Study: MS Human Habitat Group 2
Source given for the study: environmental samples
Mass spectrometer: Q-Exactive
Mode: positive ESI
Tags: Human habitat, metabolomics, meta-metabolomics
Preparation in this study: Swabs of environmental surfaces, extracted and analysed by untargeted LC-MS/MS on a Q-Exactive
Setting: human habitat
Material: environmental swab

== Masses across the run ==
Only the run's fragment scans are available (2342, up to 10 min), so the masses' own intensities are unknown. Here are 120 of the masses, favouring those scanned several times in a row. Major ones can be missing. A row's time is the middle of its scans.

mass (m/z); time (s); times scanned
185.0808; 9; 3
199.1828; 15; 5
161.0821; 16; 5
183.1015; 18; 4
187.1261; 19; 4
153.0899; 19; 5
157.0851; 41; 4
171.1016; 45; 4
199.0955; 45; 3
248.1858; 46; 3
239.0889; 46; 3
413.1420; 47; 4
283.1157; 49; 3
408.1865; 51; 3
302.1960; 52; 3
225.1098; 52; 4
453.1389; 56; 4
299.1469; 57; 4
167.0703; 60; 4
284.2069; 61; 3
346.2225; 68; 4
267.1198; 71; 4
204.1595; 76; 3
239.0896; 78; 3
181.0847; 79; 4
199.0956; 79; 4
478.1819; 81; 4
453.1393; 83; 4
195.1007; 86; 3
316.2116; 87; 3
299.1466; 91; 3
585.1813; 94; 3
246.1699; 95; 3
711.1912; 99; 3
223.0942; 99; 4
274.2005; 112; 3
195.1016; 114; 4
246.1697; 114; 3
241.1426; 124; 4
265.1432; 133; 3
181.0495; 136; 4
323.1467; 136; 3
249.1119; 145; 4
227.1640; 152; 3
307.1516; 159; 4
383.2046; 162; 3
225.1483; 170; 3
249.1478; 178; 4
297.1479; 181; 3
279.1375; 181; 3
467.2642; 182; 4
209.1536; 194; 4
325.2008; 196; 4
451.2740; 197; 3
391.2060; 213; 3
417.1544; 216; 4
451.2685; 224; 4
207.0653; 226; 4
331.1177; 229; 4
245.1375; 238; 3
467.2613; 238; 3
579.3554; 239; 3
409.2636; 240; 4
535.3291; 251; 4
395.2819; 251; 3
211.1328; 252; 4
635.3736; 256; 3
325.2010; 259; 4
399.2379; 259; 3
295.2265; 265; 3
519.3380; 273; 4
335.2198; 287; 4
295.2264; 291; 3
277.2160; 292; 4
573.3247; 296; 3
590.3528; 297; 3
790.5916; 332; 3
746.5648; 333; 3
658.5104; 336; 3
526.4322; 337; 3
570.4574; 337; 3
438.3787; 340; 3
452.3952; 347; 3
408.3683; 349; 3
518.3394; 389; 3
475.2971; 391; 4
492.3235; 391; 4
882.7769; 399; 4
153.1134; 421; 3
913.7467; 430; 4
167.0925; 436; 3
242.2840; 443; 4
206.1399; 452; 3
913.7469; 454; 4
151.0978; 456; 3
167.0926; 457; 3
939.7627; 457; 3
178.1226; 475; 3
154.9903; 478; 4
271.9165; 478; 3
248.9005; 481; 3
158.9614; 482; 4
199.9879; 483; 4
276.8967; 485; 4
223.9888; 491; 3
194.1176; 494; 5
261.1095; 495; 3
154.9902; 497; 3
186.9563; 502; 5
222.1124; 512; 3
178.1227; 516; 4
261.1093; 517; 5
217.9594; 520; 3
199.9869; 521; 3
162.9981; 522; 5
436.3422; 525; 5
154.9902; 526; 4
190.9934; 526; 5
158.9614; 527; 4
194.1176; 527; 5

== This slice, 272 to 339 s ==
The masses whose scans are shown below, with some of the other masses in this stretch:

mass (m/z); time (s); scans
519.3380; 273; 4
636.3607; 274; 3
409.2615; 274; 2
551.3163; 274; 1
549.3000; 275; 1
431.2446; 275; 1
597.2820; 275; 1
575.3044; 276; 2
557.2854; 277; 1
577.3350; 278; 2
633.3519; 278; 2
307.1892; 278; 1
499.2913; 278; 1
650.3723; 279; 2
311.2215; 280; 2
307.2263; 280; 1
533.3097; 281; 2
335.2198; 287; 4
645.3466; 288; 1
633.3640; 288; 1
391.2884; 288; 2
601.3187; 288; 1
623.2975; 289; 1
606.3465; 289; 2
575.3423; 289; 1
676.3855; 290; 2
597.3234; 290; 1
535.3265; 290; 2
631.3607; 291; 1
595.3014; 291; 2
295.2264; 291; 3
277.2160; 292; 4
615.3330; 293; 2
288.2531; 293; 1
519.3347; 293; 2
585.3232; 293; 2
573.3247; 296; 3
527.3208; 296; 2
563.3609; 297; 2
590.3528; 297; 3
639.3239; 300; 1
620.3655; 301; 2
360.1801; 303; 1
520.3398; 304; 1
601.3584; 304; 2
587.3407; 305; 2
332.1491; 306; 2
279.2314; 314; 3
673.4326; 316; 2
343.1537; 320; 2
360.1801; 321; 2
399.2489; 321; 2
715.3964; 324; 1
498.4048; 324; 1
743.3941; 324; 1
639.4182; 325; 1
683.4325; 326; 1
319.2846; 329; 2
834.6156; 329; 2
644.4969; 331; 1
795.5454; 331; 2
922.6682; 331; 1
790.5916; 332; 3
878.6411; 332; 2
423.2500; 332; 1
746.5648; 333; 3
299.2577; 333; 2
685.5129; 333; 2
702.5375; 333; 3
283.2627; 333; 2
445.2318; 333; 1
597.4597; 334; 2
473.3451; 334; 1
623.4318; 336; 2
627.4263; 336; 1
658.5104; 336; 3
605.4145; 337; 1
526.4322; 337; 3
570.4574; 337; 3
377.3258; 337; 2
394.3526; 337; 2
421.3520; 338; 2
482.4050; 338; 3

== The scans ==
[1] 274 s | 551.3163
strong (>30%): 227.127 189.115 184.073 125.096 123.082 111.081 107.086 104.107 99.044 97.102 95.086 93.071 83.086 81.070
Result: By mass alone: 107.086 C8H11+, 104.107 C5H14NO+, 99.044 C5H7O2+, 97.102 C7H13+, 95.086 C7H11+. Possible markers: 104.107 (choline).

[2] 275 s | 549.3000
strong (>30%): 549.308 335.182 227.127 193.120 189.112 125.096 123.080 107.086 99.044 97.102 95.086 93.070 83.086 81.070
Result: By mass alone: 107.086 C8H11+, 99.044 C5H7O2+, 97.102 C7H13+, 95.086 C7H11+, 83.086 C6H11+.

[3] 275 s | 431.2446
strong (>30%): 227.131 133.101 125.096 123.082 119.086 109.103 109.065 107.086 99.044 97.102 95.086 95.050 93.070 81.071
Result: By mass alone: 119.086 C9H11+, 109.065 C7H9O+, 107.086 C8H11+, 95.086 C7H11+, 93.070 C7H9+.

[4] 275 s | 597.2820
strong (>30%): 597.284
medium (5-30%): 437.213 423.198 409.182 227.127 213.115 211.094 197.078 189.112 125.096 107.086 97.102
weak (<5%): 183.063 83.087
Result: By mass alone: 107.086 C8H11+, 97.102 C7H13+.

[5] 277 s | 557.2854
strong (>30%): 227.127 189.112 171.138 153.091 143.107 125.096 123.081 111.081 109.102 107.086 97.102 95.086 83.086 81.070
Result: By mass alone: 171.138 C10H19O2+, 109.102 C8H13+, 107.086 C8H11+, 97.102 C7H13+, 81.070 C6H9+. Tentative formulas, best first: C30H41N2O8+, score 0.41.

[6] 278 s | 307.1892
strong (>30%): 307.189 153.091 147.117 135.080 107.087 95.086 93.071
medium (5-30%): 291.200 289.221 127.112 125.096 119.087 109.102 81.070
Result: Ion formula probably C16H28NaO4+. This ion alone may not settle the call. Confidence 0.87.

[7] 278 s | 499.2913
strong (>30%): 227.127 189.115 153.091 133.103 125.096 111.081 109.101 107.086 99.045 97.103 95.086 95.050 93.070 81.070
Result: By mass alone: 107.086 C8H11+, 99.045 C5H7O2+, 95.086 C7H11+, 93.070 C7H9+, 81.070 C6H9+. Tentative formulas, best first: C27H39N4O5+, score 0.12.

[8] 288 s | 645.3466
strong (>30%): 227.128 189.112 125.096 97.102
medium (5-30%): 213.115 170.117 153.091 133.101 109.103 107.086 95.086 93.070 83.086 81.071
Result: Ion formula probably C32H53O13+. This ion alone may not settle the call. Confidence 0.66.

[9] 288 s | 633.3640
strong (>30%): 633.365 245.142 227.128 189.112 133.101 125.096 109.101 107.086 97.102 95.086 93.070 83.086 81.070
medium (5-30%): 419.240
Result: By mass alone: 109.101 C8H13+, 107.086 C8H11+, 97.102 C7H13+, 95.086 C7H11+, 83.086 C6H11+.

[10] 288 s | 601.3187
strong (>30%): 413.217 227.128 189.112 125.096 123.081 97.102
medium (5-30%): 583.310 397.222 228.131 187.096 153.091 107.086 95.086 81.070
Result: Neutral losses: H2O to 583.310. Ion formula probably C30H49O12+. This scan alone may not settle the call. Confidence 0.67.

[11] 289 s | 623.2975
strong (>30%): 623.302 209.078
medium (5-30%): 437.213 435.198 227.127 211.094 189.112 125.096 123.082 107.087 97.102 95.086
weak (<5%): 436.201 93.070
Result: By mass alone: 97.102 C7H13+, 95.086 C7H11+, 93.070 C7H9+.

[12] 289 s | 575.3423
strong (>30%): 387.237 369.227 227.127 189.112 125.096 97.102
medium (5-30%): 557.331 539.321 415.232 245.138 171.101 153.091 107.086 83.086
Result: Neutral losses: H2O to 557.331, 2 H2O to 539.321. Assigned ions: 227.127 C12H19O4+, 189.112 C9H17O4+, 97.102 C7H13+. Ion formula probably C29H51O11+.

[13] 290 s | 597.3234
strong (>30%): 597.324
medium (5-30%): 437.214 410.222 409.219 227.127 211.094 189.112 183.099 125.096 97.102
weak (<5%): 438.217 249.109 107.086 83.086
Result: Fragment formulas: 437.214 C21H34NaO8+, 409.219 C20H34NaO7+, 227.127 C12H19O4+, 211.094 C9H16NaO4+. Ion formula probably C29H50NaO11+.

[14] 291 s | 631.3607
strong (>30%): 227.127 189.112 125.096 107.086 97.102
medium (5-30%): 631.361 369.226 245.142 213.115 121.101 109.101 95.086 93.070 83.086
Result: By mass alone: 107.086 C8H11+, 97.102 C7H13+, 95.086 C7H11+, 93.070 C7H9+, 83.086 C6H11+.

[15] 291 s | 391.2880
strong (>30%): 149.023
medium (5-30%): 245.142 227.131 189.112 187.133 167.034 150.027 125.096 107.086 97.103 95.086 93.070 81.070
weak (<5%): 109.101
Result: By mass alone: 107.086 C8H11+, 95.086 C7H11+, 93.070 C7H9+, 81.070 C6H9+. Tentative formulas, best first: C21H43O4S+, score 0.16.

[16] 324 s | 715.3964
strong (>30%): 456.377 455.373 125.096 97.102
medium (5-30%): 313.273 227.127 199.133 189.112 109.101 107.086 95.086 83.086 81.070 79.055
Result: By mass alone: 107.086 C8H11+, 97.102 C7H13+, 95.086 C7H11+, 83.086 C6H11+, 81.070 C6H9+. Tentative formulas, best first: C40H60O9P+, score 0.22.

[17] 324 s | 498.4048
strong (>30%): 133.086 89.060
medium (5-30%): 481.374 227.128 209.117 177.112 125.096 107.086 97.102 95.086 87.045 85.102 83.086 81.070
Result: By mass alone: 97.102 C7H13+, 95.086 C7H11+, 89.060 C4H9O2+, 85.102 C6H13+, 81.070 C6H9+. Possible markers: 89.060 (polyethylene glycol unit).

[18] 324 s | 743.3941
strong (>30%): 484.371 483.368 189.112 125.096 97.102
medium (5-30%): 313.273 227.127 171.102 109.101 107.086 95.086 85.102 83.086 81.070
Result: A weak lead: PI 25:1;O2, C34H63O15P, [M+H]+. This scan alone may not settle the call. Confidence 0.56.

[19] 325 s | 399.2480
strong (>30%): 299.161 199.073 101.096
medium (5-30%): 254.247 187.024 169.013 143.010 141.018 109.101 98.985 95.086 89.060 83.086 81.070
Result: By mass alone: 109.101 C8H13+, 101.096 C6H13O+, 95.086 C7H11+, 89.060 C4H9O2+, 83.086 C6H11+.

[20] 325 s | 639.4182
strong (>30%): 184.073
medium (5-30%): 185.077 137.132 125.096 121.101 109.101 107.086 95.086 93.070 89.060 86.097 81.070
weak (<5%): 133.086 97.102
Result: By mass alone: 137.132 C10H17+, 109.101 C8H13+, 107.086 C8H11+, 95.086 C7H11+, 86.097 C5H12N+.

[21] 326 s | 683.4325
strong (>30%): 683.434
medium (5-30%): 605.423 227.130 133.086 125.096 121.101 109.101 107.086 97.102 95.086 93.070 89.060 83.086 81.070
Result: Ion C35H64NaO11+, likely [M+Na]+ of C35H64O11; structure open. This ion alone may not settle the call. Confidence 0.81.

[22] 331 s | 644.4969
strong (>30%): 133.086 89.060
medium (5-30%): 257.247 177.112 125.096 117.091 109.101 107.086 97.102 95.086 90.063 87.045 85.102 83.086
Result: Assigned ions: 177.112 C8H17O4+, 89.060 C4H9O2+. [M+NH4]+ of C32H66O11; a weak lead is CCCCCCCCCCCCOCCOCCOCCOCCOCCOCCOCCOCCOCCOCCO or something close to it. Confidence 0.63.

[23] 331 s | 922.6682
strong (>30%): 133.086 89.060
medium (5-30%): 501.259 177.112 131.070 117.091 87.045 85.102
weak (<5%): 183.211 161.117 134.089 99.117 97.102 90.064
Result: Assigned product ions: 177.112 C8H17O4+, 89.060 C4H9O2+, 87.045 C4H7O2+, 85.102 C6H13+. Ion C45H96NO17+, likely [M+NH4]+ of C45H92O17; structure open. Confidence 0.88. Class: Organooxygen compounds.
Ranked candidates for C45H92O17 [M+NH4]+:
  0.17 CCCCCCCCCCOCC(C)OCC(C)OCC(C)OCCOCCOCCOCCOCCOCCOCCOCCOCCOCCOCCOCCOCCO (in silico)
  0.83 something else

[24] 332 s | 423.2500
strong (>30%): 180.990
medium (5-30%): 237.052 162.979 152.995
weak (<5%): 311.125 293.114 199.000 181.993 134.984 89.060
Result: Fragment formulas: 237.052 C8H14O6P+, 180.990 C4H6O6P+, 162.979 C4H4O5P+, 152.995 C3H6O5P+. Likely dibutyl 2-dibutoxyphosphorylbutanedioate, CCCCOC(=O)CC(C(=O)OCCCC)P(=O)(OCCCC)OCCCC (C20H39O7P, [M+H]+). Confidence 0.75.
Ranked candidates for C20H39O7P [M+H]+:
  0.75 dibutyl 2-dibutoxyphosphorylbutanedioate, CCCCOC(=O)CC(C(=O)OCCCC)P(=O)(OCCCC)OCCCC
  0.25 something else

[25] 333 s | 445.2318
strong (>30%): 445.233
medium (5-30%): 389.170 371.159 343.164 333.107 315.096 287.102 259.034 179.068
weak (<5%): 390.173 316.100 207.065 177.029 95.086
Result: Comes out with scan 24, and the two masses fit one molecule, C20H39O7P, as [M+H]+ there and [M+Na]+ here. Neutral losses: C4H8 to 389.170. Assigned product ions: 389.170 C16H31NaO7P+, 315.096 C12H21NaO6P+, 259.034 C8H13NaO6P+, 179.068 C8H12NaO3+. Tentatively dibutyl 2-dibutoxyphosphorylbutanedioate, CCCCOC(=O)CC(C(=O)OCCCC)P(=O)(OCCCC)OCCCC (C20H39O7P, [M+Na]+). Confidence 0.51.
Ranked candidates for C20H39O7P [M+Na]+:
  0.51 dibutyl 2-dibutoxyphosphorylbutanedioate, CCCCOC(=O)CC(C(=O)OCCCC)P(=O)(OCCCC)OCCCC
  0.06 CC(C)COC(=O)CC(C(=O)OCC(C)C)P(=O)(OCC(C)C)OCC(C)C (in silico)
  0.43 something else

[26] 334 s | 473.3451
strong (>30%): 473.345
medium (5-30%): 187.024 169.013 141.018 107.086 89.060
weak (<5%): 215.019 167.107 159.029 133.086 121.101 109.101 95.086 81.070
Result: Composition C24H50NaO7+; not identified further. This ion alone may not settle the call. Confidence 0.92.

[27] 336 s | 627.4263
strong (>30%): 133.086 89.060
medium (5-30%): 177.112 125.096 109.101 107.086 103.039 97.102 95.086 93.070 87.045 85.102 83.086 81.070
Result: Ion formula probably C38H59O7+. This scan alone may not settle the call. Confidence 0.65.

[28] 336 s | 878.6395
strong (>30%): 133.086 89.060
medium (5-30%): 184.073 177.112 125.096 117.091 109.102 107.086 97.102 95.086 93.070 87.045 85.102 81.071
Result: Assigned ions: 177.112 C8H17O4+, 117.091 C6H13O2+, 89.060 C4H9O2+, 87.045 C4H7O2+, 85.102 C6H13+, 81.071 C6H9+. Ion formula probably C43H92NO16+. Confidence 0.71.
Ranked candidates for C43H88O16 [M+NH4]+:
  0.36 CCCCCCCCCCCCCOCCOCCOCCOCCOCCOCCOCCOCCOCCOCCOCCOCCOCCOCCOCCO
  0.07 CC(C)CCCCCCCCCCOCCOCCOCCOCCOCCOCCOCCOCCOCCOCCOCCOCCOCCOCCOCCO
  0.57 something else

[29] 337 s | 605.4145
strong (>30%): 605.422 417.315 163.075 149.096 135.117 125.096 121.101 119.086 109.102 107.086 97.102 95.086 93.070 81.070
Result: By mass alone: 109.102 C8H13+, 107.086 C8H11+, 95.086 C7H11+, 93.070 C7H9+, 81.070 C6H9+. Tentative formulas, best first: C34H57N2O7+, score 0.18.

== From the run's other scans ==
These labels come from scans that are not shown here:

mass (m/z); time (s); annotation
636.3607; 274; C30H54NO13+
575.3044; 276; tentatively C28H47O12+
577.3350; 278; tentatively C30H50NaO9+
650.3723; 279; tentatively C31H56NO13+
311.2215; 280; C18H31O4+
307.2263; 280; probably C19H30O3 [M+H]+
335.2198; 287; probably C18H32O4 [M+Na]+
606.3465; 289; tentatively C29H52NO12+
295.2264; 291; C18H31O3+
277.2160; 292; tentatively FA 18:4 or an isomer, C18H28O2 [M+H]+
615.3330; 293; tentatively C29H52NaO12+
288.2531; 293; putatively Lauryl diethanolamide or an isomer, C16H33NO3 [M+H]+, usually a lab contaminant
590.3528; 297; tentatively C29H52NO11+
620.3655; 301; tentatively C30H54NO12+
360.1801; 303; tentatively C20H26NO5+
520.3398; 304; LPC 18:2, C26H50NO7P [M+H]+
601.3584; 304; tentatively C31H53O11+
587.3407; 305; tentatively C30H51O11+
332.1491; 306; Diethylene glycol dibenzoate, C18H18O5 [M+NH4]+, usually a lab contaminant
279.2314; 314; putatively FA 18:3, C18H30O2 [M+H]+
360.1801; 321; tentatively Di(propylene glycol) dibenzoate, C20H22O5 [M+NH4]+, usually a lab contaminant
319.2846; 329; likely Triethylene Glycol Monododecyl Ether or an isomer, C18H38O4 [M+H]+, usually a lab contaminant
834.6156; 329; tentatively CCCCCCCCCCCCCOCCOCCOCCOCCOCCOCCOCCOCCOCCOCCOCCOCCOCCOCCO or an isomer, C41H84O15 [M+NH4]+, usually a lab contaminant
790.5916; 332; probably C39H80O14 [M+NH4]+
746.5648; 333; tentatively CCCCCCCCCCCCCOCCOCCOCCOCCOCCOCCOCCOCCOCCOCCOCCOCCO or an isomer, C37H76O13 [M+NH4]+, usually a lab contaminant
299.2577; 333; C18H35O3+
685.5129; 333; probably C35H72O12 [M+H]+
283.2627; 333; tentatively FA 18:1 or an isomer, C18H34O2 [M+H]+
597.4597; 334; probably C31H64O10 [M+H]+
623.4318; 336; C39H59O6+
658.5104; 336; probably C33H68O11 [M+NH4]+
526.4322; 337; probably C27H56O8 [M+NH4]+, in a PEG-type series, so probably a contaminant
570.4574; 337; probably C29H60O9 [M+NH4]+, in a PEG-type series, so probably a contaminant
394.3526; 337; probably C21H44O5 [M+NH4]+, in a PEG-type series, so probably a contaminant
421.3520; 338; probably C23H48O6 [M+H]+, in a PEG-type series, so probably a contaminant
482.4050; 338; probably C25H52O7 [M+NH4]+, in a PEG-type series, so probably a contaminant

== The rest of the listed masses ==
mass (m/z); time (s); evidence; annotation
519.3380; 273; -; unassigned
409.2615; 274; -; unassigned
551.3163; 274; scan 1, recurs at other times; unassigned (perhaps background, or a peak's tail)
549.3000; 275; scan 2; unassigned
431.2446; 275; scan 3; unassigned
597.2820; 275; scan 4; unassigned
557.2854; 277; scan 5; unassigned
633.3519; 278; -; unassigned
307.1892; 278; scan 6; tentatively C16H28NaO4+
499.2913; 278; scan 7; unassigned
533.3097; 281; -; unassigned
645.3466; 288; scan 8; tentatively C32H53O13+
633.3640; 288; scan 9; unassigned
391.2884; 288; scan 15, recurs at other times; unassigned (perhaps background, or a peak's tail)
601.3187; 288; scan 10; tentatively C30H49O12+
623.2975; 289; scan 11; unassigned
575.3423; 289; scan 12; tentatively C29H51O11+
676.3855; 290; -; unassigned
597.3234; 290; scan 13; tentatively C29H50NaO11+
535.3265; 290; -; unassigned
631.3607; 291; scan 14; unassigned
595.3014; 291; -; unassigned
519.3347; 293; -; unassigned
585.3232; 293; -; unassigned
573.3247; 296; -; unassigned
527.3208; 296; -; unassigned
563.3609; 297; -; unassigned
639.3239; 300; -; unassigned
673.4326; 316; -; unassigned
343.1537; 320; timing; probably [M+H]+ of the molecule that gives 360.1801 (tentatively Di(propylene glycol) dibenzoate), usually a lab contaminant
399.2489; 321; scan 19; unassigned
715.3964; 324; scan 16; unassigned
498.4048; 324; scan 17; unassigned
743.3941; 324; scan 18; tentatively PI 25:1;O2, C34H63O15P [M+H]+
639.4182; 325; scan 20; unassigned
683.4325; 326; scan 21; probably C35H64O11 [M+Na]+
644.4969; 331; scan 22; tentatively CCCCCCCCCCCCOCCOCCOCCOCCOCCOCCOCCOCCOCCOCCO or an isomer, C32H66O11 [M+NH4]+, usually a lab contaminant
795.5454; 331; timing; probably [M+Na]+ of the molecule that gives 790.5916 (C39H80O14)
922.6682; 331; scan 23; probably C45H92O17 [M+NH4]+
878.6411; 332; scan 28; tentatively C43H92NO16+
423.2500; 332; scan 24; likely dibutyl 2-dibutoxyphosphorylbutanedioate, C20H39O7P [M+H]+, usually a lab contaminant
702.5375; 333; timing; probably [M+NH4]+ of the molecule that gives 685.5129 (C35H72O12)
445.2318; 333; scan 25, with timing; probably [M+Na]+ of the molecule that gives 423.2500 (likely dibutyl 2-dibutoxyphosphorylbutanedioate), usually a lab contaminant
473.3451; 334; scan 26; probably C24H50NaO7+
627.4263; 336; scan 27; tentatively C38H59O7+
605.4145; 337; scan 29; unassigned
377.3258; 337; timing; probably [M+H]+ of the molecule that gives 394.3526 (C21H44O5), in a PEG-type series, so probably a contaminant

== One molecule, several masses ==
- At 321 s, 2 masses probably come from one molecule, tentatively Di(propylene glycol) dibenzoate (C20H22O5), usually a lab contaminant: 360.1801 [M+NH4]+ and 343.1537 [M+H]+.
- At 332 s, 2 masses probably come from one molecule, C39H80O14: 790.5916 [M+NH4]+ and 795.5454 [M+Na]+.
- At 332 s, 2 masses probably come from one molecule, likely dibutyl 2-dibutoxyphosphorylbutanedioate (C20H39O7P), usually a lab contaminant: 423.2500 [M+H]+ and 445.2318 [M+Na]+.
- At 333 s, 2 masses probably come from one molecule, C35H72O12: 685.5129 [M+H]+ and 702.5375 [M+NH4]+.
- At 337 s, 2 masses probably come from one molecule, C21H44O5, in a PEG-type series, so probably a contaminant: 394.3526 [M+NH4]+ and 377.3258 [M+H]+.